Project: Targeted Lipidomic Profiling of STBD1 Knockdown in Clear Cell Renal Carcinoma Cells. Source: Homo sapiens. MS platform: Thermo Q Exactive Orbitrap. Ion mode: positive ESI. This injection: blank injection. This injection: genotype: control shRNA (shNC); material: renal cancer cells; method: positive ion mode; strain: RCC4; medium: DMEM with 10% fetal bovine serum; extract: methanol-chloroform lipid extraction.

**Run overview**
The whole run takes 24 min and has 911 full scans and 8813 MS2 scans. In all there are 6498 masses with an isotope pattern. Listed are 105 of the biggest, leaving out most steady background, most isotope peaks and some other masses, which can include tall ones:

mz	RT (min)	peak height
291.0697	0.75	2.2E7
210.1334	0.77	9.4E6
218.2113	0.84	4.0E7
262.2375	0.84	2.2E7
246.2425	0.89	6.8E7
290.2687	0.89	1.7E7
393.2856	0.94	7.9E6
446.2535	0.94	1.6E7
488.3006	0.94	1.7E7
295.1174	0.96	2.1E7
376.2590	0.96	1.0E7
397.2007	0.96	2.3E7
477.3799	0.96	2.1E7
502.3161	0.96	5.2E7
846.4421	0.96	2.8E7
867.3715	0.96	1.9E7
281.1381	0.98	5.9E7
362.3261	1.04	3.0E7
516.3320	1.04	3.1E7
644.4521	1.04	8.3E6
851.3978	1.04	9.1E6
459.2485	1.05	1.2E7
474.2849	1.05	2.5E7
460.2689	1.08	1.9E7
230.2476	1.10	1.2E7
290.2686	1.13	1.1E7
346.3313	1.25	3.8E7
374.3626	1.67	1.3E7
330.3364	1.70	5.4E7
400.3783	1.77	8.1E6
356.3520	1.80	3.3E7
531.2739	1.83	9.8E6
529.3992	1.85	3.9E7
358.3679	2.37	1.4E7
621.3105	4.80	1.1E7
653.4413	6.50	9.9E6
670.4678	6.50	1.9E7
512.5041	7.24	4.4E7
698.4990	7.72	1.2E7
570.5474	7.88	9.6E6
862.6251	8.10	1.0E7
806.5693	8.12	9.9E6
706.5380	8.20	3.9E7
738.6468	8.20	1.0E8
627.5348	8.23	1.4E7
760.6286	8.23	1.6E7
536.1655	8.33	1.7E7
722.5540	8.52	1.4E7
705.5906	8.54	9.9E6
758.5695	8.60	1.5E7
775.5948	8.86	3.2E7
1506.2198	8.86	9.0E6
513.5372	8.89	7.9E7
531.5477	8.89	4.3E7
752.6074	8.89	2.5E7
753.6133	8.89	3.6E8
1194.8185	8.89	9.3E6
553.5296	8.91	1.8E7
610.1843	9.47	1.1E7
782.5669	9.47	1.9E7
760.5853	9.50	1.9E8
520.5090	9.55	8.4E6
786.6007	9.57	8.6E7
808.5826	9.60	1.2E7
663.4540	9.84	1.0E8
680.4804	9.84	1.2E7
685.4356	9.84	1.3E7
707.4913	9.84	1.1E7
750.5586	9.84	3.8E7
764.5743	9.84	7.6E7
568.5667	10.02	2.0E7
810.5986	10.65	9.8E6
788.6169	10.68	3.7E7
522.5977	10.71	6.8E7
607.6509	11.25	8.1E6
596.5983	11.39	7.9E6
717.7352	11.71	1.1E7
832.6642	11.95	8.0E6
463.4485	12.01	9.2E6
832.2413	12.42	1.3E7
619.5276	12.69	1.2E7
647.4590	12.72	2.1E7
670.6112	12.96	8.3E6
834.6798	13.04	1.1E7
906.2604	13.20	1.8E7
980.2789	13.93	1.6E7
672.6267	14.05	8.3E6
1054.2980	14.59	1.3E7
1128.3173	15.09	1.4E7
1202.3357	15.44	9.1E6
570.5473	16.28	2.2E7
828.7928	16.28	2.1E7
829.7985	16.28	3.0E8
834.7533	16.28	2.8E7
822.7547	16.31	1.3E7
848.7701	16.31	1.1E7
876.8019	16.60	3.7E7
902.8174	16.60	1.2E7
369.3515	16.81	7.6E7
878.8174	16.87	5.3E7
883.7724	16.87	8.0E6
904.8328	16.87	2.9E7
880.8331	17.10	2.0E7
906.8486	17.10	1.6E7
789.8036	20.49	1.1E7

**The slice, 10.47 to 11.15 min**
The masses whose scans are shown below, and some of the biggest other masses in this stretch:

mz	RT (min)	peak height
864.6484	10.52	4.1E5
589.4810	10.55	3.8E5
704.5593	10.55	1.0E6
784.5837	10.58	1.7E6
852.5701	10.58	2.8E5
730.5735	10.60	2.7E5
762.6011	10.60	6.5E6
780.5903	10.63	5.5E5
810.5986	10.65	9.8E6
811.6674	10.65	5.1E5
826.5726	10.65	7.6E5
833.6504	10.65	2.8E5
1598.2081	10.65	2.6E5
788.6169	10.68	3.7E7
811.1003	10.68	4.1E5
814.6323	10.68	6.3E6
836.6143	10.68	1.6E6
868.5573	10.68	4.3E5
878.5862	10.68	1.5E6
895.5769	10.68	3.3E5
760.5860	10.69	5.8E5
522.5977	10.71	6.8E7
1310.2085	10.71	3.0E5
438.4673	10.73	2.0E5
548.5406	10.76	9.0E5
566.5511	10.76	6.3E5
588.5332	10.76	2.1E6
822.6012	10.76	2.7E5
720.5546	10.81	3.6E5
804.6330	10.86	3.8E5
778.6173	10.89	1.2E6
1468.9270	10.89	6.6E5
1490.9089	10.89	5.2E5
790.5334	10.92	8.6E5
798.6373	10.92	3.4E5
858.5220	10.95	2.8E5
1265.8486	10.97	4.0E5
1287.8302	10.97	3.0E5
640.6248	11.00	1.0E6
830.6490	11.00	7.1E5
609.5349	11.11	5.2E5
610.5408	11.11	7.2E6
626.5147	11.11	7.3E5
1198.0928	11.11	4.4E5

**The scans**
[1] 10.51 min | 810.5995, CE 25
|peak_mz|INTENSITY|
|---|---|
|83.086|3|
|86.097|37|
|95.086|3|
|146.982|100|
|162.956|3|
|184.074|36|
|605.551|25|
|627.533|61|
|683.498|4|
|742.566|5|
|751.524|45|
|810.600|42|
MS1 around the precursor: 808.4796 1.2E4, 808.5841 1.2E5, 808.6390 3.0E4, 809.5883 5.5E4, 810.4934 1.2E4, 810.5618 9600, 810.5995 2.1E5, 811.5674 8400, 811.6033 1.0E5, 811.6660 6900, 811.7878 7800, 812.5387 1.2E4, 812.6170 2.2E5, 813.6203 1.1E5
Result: Lipid PC 36:1 (C44H86NO8P, [M+Na]+); chains and positions are not fixed. This ion alone may not settle the call.
Assigned peaks: 810.600 precursor | 605.551 C37H74NaO4+ | 146.982 C2H5NaO4P+ | 86.097 C5H12N+

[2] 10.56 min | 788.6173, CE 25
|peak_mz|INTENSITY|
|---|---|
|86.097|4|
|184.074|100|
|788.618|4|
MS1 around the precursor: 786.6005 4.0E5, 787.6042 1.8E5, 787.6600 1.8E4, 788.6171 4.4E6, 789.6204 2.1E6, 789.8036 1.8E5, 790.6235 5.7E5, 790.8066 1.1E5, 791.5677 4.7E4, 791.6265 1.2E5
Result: Appears at about the same time as scan 1, and the two masses fit one molecule, C44H86NO8P, as [M+Na]+ there and [M+H]+ here. That would make the ion C44H87NO8P+.
Assigned peaks: 788.618 precursor | 184.074 C5H15NO4P+

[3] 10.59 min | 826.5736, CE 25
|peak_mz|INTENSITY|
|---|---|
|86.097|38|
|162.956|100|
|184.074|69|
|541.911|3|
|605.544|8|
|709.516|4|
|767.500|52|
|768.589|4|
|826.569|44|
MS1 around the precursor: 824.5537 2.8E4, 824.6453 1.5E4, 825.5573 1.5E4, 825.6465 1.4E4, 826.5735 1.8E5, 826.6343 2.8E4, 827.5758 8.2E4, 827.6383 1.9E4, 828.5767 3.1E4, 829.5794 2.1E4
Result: Elutes with scan 1, and the two masses fit one molecule, C44H86NO8P, as [M+Na]+ there and [M+K]+ here. Lipid PC 36:1 (C44H86NO8P, [M+K]+); chains and positions are not fixed. This ion alone may not settle the call.
Assigned peaks: 826.569 precursor | 767.500 C41H77KO8P+ | 162.956 C2H5KO4P+ | 86.097 C5H12N+

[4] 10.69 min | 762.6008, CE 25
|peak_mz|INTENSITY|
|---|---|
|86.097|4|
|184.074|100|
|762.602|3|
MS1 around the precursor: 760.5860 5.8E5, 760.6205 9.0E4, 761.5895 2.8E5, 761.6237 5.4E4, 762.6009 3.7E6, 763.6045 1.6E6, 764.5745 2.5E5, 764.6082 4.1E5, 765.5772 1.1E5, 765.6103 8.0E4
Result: Lipid PC 34:0 (C42H84NO8P, [M+H]+); chains and positions are not fixed.
Assigned peaks: 762.602 precursor | 184.074 C5H15NO4P+

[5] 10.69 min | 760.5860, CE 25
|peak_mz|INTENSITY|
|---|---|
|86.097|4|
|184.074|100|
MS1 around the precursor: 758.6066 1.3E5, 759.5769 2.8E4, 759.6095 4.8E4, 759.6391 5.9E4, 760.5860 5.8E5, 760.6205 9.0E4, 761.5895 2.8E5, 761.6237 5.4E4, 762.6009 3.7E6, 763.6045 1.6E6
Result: C42H83NO8P+; most likely C42H82NO8P as [M+H]+. No structure assigned. Class: Glycerophospholipids.
Assigned peaks: 184.074 C5H15NO4P+ | 86.097 C5H12N+

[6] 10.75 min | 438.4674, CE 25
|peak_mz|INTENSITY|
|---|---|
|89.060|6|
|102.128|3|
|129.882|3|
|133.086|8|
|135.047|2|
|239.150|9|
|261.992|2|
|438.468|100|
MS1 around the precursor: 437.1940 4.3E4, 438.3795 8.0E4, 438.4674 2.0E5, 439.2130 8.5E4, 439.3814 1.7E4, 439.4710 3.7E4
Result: Low-mass fragments fit 133.086 C6H13O3+, 102.128 C6H16N+, 89.060 C4H9O2+. Often a marker: 133.086 (polyethylene glycol unit), 89.060 (polyethylene glycol unit); isomers are possible. No formula scored well. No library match.

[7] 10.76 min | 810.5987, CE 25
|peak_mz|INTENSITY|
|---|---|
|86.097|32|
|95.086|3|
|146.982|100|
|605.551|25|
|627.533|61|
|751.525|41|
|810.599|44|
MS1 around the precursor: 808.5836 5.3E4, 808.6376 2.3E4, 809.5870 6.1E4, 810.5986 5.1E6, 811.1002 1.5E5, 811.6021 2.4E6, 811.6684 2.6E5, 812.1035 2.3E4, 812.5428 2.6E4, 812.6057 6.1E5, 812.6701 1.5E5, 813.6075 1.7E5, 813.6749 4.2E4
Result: Lipid PC 36:1 (C44H86NO8P, [M+Na]+); chains and positions are not fixed. This ion alone may not settle the call.
Assigned peaks: 810.599 precursor | 605.551 C37H74NaO4+ | 146.982 C2H5NaO4P+ | 86.097 C5H12N+

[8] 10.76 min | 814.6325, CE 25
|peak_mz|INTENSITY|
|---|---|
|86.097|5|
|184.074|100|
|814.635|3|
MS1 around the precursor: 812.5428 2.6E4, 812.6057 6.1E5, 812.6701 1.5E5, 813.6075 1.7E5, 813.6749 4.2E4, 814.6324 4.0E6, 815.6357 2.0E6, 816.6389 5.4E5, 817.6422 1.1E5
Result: C46H89NO8P+; most likely C46H88NO8P as [M+H]+. No structure assigned. Class: Glycerophospholipids.
Assigned peaks: 814.635 precursor | 184.074 C5H15NO4P+ | 86.097 C5H12N+

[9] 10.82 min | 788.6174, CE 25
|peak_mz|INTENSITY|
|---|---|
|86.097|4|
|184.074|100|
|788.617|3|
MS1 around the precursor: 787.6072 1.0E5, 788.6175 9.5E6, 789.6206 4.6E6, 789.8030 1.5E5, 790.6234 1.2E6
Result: This mass peaks at the same time as that of scan 1, and together they fit one molecule, C44H86NO8P, as [M+Na]+ there and [M+H]+ here. That would make the ion C44H87NO8P+.
Assigned peaks: 788.617 precursor | 184.074 C5H15NO4P+

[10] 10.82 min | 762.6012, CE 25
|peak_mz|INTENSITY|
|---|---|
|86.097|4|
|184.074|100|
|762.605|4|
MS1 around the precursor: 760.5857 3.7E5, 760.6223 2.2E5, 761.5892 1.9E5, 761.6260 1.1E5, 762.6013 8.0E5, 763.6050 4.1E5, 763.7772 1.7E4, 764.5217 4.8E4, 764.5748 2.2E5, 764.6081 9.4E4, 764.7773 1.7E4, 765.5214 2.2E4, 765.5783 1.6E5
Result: C42H85NO8P+; most likely C42H84NO8P as [M+H]+. No structure assigned. Class: Glycerophospholipids.
Assigned peaks: 762.605 precursor | 184.074 C5H15NO4P+ | 86.097 C5H12N+

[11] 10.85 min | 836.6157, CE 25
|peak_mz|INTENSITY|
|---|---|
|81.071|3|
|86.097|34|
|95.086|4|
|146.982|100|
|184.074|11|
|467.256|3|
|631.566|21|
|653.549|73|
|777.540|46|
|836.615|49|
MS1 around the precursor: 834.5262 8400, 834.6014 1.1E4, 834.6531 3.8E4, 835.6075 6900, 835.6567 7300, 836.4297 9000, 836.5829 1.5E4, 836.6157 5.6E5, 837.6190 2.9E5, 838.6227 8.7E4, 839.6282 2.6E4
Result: Comes out with scan 8, and together they fit one molecule, C46H88NO8P, as [M+H]+ there and [M+Na]+ here. Lipid PC 38:2 (C46H88NO8P, [M+Na]+); chains and positions are not fixed. This ion alone may not settle the call.
Assigned peaks: 836.615 precursor | 631.566 C39H76NaO4+ | 146.982 C2H5NaO4P+ | 95.086 C7H11+ | 86.097 C5H12N+

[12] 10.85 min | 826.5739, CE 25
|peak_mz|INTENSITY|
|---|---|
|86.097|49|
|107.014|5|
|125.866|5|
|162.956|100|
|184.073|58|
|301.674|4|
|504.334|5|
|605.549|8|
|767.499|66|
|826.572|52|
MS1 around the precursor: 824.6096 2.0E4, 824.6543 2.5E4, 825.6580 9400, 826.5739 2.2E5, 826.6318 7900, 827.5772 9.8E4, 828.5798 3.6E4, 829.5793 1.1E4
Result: This mass peaks at the same time as that of scan 1, and together they fit one molecule, C44H86NO8P, as [M+Na]+ there and [M+K]+ here. Lipid PC 36:1 (C44H86NO8P, [M+K]+); chains and positions are not fixed. This ion alone may not settle the call.
Assigned peaks: 826.572 precursor | 184.073 C5H15NO4P+ | 162.956 C2H5KO4P+ | 86.097 C5H12N+

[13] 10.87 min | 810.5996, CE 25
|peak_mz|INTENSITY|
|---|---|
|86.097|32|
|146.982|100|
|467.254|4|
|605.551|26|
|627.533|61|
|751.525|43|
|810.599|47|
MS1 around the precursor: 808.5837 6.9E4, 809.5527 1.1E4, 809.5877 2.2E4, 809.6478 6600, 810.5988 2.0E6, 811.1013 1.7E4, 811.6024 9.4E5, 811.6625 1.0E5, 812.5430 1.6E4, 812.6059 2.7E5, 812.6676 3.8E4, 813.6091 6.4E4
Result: Lipid PC 36:1 (C44H86NO8P, [M+Na]+); chains and positions are not fixed. This ion alone may not settle the call.
Assigned peaks: 810.599 precursor | 605.551 C37H74NaO4+ | 146.982 C2H5NaO4P+ | 86.097 C5H12N+

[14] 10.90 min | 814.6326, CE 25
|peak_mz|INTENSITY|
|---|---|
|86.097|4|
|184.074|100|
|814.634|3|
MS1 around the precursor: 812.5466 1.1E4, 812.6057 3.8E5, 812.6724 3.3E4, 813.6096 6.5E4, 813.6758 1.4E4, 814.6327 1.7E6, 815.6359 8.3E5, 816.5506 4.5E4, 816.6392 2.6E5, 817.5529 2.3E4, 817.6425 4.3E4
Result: Elutes with scan 11, and together they fit one molecule, C46H88NO8P, as [M+Na]+ there and [M+H]+ here. The ion is then C46H89NO8P+.
Assigned peaks: 814.634 precursor | 184.074 C5H15NO4P+ | 86.097 C5H12N+

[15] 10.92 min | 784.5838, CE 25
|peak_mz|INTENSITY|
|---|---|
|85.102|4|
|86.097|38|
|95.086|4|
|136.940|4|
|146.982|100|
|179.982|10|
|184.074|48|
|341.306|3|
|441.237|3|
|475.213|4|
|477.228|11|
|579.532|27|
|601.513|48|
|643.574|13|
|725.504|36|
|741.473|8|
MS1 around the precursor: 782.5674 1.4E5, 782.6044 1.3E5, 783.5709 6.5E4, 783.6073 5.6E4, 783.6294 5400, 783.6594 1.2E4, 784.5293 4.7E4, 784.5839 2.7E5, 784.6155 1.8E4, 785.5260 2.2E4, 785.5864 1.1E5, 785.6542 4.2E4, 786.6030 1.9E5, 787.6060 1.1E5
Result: This mass peaks at the same time as that of scan 4, and together they fit one molecule, C42H84NO8P, as [M+H]+ there and [M+Na]+ here. Lipid PC 34:0 (C42H84NO8P, [M+Na]+); chains and positions are not fixed. This ion alone may not settle the call.
Assigned peaks: 146.982 C2H5NaO4P+ | 86.097 C5H12N+

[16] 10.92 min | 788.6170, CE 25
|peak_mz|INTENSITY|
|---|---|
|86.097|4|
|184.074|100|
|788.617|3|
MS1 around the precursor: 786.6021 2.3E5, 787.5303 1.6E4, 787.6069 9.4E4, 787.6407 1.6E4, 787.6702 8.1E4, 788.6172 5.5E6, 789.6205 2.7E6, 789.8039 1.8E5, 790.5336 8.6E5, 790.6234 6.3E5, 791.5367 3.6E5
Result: This mass peaks at the same time as that of scan 1, and the two masses fit one molecule, C44H86NO8P, as [M+Na]+ there and [M+H]+ here. So this ion is probably C44H87NO8P+.
Assigned peaks: 788.617 precursor | 184.074 C5H15NO4P+ | 86.097 C5H12N+

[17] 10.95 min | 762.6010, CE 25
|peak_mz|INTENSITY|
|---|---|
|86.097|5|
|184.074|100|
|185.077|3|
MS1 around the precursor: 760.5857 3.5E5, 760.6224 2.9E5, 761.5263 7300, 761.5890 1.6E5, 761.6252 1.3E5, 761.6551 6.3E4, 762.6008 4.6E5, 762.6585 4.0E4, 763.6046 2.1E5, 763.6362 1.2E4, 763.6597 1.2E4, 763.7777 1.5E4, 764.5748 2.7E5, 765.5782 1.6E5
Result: phosphatidylcholine; PC 34:0; C42H84NO8P; [M+H]+.
Assigned peaks: 184.074 C5H15NO4P+ | 86.097 C5H12N+

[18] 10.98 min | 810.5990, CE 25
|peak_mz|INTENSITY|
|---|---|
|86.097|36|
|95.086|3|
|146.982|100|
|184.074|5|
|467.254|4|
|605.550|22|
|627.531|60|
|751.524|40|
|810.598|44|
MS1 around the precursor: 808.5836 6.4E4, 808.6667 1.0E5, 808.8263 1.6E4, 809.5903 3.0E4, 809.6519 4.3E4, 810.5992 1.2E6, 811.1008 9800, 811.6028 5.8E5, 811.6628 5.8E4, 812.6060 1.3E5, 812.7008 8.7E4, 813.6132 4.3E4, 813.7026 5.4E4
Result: Lipid PC 36:1 (C44H86NO8P, [M+Na]+); chains and positions are not fixed. This ion alone may not settle the call.
Assigned peaks: 810.598 precursor | 605.550 C37H74NaO4+ | 146.982 C2H5NaO4P+ | 86.097 C5H12N+

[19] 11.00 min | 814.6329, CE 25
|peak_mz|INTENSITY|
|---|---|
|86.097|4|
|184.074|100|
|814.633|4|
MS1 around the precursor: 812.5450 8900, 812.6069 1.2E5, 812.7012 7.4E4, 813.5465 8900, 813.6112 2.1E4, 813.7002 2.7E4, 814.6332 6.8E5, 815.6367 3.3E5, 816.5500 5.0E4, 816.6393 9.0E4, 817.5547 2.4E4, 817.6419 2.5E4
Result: Appears at about the same time as scan 11, and the two masses fit one molecule, C46H88NO8P, as [M+Na]+ there and [M+H]+ here. So this ion is probably C46H89NO8P+.
Assigned peaks: 814.633 precursor | 184.074 C5H15NO4P+

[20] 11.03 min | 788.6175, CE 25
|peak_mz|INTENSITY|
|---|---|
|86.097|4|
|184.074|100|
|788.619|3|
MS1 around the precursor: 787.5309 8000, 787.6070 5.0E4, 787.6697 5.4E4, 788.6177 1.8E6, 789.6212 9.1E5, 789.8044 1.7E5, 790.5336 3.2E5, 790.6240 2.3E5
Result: This mass peaks at the same time as that of scan 1, and together they fit one molecule, C44H86NO8P, as [M+Na]+ there and [M+H]+ here. That would make the ion C44H87NO8P+.
Assigned peaks: 788.619 precursor | 184.074 C5H15NO4P+

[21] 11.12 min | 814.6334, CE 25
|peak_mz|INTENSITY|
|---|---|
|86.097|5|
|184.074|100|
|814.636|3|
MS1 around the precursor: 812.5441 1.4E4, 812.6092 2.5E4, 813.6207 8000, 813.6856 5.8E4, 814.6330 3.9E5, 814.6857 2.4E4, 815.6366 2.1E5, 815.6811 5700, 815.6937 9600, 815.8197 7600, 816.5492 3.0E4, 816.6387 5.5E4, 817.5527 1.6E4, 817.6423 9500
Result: This mass peaks at the same time as that of scan 11, and together they fit one molecule, C46H88NO8P, as [M+Na]+ there and [M+H]+ here. That would make the ion C46H89NO8P+.
Assigned peaks: 814.636 precursor | 184.074 C5H15NO4P+ | 86.097 C5H12N+

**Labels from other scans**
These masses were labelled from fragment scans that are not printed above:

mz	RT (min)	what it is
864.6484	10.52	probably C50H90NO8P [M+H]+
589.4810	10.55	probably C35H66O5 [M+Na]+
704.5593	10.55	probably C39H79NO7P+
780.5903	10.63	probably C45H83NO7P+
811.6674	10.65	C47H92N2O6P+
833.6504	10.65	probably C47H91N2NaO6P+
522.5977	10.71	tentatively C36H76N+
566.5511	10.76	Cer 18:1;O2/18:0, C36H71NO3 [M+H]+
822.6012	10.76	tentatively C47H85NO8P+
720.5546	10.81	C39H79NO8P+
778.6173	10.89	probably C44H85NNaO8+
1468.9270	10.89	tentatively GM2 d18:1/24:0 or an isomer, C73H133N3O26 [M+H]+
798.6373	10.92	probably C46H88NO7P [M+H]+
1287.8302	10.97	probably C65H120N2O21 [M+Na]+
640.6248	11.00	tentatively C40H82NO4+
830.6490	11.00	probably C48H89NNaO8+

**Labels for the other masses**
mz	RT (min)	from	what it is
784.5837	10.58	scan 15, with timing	probably [M+Na]+ of the molecule that gives 762.6011 (PC 34:0)
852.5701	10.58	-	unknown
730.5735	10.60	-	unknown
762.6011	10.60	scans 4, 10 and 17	PC 34:0, C42H84NO8P [M+H]+
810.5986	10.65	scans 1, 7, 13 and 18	likely PC 36:1, C44H86NO8P [M+Na]+
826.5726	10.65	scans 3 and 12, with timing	probably [M+K]+ of the molecule that gives 810.5986 (likely PC 36:1)
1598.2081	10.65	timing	probably [2M+Na]+ of the molecule that gives 810.5986 (likely PC 36:1)
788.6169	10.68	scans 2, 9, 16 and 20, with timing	probably [M+H]+ of the molecule that gives 810.5986 (likely PC 36:1)
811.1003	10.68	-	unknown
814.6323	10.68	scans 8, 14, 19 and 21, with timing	probably [M+H]+ of the molecule that gives 836.6143 (likely PC 38:2)
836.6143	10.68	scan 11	likely PC 38:2, C46H88NO8P [M+Na]+
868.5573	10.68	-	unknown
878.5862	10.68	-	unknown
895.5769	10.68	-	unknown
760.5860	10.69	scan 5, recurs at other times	probably C42H82NO8P [M+H]+ (perhaps background, or a peak's tail)
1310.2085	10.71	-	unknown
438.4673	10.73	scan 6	unknown
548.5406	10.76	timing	probably [M+H-H2O]+ of the molecule that gives 566.5511 (Cer 18:1;O2/18:0)
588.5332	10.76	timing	probably [M+Na]+ of the molecule that gives 566.5511 (Cer 18:1;O2/18:0)
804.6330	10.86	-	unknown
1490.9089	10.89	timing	probably [M+Na]+ of the molecule that gives 1468.9270 (tentatively GM2 d18:1/24:0 or an isomer)
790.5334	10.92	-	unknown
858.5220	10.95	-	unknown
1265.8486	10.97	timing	probably [M+H]+ of the molecule that gives 1287.8302 (C65H120N2O21)
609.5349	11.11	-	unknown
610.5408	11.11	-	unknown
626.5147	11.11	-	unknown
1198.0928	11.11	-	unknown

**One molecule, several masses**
- At 10.60 min, 2 masses probably come from one molecule, PC 34:0 (C42H84NO8P): 762.6011 [M+H]+ and 784.5837 [M+Na]+.
- At 10.65 min, 4 masses probably come from one molecule, likely PC 36:1 (C44H86NO8P): 810.5986 [M+Na]+, 788.6169 [M+H]+, 826.5726 [M+K]+ and 1598.2081 [2M+Na]+.
- At 10.68 min, 2 masses probably come from one molecule, likely PC 38:2 (C46H88NO8P): 836.6143 [M+Na]+ and 814.6323 [M+H]+.
- At 10.76 min, 3 masses probably come from one molecule, Cer 18:1;O2/18:0 (C36H71NO3): 566.5511 [M+H]+, 588.5332 [M+Na]+ and 548.5406 [M+H-H2O]+.
- At 10.89 min, 2 masses probably come from one molecule, tentatively GM2 d18:1/24:0 or an isomer (C73H133N3O26): 1468.9270 [M+H]+ and 1490.9089 [M+Na]+.
- At 10.97 min, 2 masses probably come from one molecule, C65H120N2O21: 1287.8302 [M+Na]+ and 1265.8486 [M+H]+.